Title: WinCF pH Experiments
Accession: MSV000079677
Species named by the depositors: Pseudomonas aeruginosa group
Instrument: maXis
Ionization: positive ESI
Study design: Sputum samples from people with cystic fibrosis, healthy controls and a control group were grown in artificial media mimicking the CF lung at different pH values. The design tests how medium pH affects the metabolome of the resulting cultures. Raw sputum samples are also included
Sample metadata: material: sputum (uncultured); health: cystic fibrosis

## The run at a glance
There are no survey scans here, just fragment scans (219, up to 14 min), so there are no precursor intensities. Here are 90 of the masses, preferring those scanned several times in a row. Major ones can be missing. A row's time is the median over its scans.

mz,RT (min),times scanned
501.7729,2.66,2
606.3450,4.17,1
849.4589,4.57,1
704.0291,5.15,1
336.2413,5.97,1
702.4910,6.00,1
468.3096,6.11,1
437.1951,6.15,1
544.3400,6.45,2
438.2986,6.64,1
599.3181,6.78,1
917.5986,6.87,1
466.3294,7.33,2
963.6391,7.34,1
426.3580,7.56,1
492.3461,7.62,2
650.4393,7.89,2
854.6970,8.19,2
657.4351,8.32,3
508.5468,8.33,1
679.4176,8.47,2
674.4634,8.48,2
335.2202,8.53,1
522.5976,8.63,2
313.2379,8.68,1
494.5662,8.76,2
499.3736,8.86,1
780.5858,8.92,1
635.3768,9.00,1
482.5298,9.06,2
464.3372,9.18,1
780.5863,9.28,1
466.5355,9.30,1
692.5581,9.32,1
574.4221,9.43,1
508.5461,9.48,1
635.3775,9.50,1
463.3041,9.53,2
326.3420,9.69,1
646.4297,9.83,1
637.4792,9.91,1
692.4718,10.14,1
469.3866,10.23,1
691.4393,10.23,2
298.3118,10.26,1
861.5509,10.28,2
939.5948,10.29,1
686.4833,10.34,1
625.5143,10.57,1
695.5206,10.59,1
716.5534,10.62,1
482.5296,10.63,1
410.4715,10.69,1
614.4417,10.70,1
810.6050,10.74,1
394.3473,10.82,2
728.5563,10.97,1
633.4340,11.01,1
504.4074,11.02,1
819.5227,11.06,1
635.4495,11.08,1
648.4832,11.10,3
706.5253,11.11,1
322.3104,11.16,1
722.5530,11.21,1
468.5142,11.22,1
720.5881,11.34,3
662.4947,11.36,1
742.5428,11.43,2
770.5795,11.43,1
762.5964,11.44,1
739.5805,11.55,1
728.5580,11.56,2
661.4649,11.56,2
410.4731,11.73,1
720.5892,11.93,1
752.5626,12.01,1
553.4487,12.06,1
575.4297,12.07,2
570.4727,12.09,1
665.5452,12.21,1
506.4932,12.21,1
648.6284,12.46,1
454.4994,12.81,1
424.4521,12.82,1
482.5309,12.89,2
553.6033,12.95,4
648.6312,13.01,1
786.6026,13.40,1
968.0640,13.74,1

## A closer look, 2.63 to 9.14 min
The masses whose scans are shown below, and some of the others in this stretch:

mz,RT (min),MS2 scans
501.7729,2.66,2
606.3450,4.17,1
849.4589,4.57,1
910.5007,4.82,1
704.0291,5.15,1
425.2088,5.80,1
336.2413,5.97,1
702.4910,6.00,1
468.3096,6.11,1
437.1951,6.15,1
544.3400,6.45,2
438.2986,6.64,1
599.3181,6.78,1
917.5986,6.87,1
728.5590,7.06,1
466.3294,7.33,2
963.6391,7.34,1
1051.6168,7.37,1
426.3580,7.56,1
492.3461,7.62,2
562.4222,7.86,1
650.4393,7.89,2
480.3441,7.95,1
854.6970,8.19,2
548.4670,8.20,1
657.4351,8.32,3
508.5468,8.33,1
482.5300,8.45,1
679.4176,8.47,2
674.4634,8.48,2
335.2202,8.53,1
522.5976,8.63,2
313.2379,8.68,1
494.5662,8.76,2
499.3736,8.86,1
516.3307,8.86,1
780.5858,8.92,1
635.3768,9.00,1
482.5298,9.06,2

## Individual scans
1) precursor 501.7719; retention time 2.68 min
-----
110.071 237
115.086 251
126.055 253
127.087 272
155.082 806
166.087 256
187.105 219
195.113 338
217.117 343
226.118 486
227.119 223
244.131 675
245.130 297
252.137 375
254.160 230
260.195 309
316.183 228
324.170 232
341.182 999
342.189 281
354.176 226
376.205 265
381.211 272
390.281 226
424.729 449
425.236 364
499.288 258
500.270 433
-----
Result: Low-mass fragments fit 166.087 C9H12NO2+, 127.087 C6H11N2O+, 126.055 C6H8NO2+, 115.086 C5H11N2O+.

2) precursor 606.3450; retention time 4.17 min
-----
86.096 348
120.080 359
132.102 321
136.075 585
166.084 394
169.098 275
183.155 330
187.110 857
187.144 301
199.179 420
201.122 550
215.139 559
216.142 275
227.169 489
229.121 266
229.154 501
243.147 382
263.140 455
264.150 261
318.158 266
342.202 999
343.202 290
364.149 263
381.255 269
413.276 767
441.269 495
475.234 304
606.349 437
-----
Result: Low-mass fragments fit 132.102 C6H14NO2+, 86.096 C5H12N+. Possible markers: 86.096 (leucine or isoleucine immonium).

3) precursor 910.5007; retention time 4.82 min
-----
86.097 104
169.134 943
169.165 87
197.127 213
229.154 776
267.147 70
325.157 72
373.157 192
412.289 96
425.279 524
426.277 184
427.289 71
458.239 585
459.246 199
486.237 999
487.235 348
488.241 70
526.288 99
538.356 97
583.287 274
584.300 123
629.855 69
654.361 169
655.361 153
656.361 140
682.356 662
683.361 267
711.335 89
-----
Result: Low-mass fragments fit 169.134 C9H17N2O+, 86.097 C5H12N+.

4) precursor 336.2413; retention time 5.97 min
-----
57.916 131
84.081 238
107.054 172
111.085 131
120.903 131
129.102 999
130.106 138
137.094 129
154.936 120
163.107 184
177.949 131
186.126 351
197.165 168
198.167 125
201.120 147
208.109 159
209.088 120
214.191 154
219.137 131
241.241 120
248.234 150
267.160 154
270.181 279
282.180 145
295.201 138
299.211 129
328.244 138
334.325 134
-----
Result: Low-mass fragments fit 84.081 C5H10N+. Possible markers: 84.081 (lysine or pipecolate immonium).

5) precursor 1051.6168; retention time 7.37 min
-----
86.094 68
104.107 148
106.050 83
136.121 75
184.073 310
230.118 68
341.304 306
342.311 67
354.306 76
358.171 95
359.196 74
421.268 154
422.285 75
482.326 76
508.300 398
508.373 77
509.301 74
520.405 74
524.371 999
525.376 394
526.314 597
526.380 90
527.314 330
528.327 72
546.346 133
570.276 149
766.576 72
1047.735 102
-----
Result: Ion formula probably C48H97N2O18P2+. Much of the strong signal is not assigned to this ion.

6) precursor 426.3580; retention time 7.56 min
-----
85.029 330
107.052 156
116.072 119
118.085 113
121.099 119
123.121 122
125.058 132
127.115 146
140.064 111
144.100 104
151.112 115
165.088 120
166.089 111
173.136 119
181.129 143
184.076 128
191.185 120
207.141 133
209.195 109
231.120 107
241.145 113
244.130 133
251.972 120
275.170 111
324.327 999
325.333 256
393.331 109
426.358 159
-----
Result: Ion formula probably C25H48NO4+. Much of the strong signal is not assigned to this ion.

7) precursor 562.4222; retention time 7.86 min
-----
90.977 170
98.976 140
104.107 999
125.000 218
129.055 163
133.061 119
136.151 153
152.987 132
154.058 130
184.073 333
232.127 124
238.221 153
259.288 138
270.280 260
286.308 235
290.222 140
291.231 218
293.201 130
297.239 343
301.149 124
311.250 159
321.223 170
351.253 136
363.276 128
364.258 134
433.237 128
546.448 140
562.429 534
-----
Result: Low-mass fragments fit 129.055 C6H9O3+, 104.107 C5H14NO+. Possible markers: 104.107 (choline).

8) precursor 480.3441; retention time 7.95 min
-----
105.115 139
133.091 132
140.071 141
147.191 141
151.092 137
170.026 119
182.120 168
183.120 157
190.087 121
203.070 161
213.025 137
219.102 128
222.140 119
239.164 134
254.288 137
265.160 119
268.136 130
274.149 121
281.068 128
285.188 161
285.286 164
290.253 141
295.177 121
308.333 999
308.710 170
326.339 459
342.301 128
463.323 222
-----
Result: Ion formula probably C24H51NO6P+. This scan alone may not settle the call.

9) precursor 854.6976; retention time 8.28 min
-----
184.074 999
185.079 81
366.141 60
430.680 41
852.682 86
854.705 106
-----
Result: [M+H]+ of PC O-42:3, C50H96NO7P (rule-based lipid annotation). Sum composition; the individual chains are not resolved.

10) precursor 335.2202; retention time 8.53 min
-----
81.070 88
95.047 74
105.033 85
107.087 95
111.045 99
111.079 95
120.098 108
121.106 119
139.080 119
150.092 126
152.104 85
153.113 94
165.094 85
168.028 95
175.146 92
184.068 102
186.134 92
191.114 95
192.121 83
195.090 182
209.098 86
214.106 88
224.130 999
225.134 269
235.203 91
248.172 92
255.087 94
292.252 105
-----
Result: Low-mass fragments fit 153.113 C7H13N4+, 81.070 C6H9+.

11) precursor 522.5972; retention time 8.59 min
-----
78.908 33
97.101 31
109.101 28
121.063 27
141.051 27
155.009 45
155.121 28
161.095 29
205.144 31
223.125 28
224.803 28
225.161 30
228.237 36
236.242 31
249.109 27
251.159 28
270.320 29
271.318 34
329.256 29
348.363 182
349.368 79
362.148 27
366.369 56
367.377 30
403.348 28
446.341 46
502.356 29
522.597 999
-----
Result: Ion formula probably C36H76N+.

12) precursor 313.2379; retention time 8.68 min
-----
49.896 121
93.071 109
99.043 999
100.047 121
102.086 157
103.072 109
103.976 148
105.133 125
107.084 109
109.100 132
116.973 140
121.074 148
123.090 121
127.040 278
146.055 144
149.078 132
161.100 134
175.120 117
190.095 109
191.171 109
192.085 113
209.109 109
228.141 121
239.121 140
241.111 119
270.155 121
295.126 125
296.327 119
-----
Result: Ion formula probably C18H33O4+. Much of the strong signal is not assigned to this ion.

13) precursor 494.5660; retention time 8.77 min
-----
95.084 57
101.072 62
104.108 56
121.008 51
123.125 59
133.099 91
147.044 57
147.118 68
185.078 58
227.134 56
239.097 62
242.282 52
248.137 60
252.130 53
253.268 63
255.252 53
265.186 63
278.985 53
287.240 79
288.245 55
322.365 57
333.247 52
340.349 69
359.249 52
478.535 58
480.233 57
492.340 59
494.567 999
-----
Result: Ion formula probably C34H72N+.

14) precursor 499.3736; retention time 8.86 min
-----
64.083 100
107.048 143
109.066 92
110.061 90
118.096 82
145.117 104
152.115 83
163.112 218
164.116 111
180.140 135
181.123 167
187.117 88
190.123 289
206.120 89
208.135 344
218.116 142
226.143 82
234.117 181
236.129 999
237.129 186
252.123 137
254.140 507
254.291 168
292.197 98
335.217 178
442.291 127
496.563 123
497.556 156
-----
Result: Low-mass fragments fit 163.112 C11H15O+, 110.061 C6H8NO+.

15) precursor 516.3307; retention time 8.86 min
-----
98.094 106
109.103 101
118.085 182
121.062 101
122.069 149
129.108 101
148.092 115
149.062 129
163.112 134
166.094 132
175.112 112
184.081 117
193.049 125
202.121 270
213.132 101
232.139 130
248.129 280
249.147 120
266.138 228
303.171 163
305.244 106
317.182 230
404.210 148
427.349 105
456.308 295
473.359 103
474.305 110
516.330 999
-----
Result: Ion formula probably C28H47NNaO6+. This scan alone may not settle the call.
Assigned peaks:
  121.062 = C6H10NaO+
  163.112 = C11H15O+
  175.112 = C12H15O+
  193.049 = C10H9O4+
  202.121 = C13H16NO+
  248.129 = C14H18NO3+
  266.138 = C14H20NO4+
  305.244 = C18H34NaO2+
  456.308 = C26H43NNaO4+ loss of C2H4O2
  516.330 = precursor

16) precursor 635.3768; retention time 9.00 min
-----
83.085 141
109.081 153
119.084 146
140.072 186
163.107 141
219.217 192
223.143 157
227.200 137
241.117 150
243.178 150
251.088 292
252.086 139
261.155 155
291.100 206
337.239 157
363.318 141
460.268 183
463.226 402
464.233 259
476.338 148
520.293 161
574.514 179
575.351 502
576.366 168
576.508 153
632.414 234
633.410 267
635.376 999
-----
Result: Low-mass fragments fit 163.107 C6H15N2O3+, 83.085 C6H11+.

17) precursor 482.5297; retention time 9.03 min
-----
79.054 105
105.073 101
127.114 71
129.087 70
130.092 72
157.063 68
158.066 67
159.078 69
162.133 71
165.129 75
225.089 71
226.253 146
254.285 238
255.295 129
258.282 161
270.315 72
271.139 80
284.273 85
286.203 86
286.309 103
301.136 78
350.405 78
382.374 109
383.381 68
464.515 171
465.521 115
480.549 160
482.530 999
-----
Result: Composition C32H68NO+; not identified further. This scan alone may not settle the call.

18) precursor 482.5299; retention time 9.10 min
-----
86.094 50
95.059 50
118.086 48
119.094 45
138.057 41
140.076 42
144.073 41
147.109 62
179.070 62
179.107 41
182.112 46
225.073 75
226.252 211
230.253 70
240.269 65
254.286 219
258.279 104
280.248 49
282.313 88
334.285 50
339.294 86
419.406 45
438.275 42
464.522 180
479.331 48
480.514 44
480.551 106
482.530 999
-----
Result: Composition C32H68NO+; not identified further. This scan alone may not settle the call.

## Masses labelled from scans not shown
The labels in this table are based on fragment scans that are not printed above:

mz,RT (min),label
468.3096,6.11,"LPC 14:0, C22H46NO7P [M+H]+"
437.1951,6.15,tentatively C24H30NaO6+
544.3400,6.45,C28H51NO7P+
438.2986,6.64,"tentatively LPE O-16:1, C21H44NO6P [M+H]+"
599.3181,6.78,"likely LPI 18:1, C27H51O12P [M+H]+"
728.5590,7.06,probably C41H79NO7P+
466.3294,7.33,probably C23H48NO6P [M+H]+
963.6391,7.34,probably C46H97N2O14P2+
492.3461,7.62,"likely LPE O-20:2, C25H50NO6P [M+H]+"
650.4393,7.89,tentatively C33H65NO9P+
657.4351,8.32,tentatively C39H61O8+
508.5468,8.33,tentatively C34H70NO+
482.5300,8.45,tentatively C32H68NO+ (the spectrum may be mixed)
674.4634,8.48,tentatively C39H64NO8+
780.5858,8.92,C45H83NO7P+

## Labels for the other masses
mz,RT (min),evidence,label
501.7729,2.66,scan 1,unknown
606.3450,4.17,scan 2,unknown
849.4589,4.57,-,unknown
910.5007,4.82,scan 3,unknown
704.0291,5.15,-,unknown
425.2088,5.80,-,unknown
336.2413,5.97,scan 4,unknown
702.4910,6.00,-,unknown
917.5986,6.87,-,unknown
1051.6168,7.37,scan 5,tentatively C48H97N2O18P2+ (the spectrum may be mixed)
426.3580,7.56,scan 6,tentatively C25H48NO4+ (the spectrum may be mixed)
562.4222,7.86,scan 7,unknown
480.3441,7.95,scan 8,tentatively C24H51NO6P+
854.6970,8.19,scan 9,"PC O-42:3, C50H96NO7P [M+H]+"
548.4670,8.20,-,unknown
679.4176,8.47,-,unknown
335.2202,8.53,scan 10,unknown
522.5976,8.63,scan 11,tentatively C36H76N+
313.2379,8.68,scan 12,tentatively C18H33O4+ (the spectrum may be mixed)
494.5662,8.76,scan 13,tentatively C34H72N+
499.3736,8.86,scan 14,unknown
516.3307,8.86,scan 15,tentatively C28H47NNaO6+
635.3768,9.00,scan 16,unknown
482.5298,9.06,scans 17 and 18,probably C32H68NO+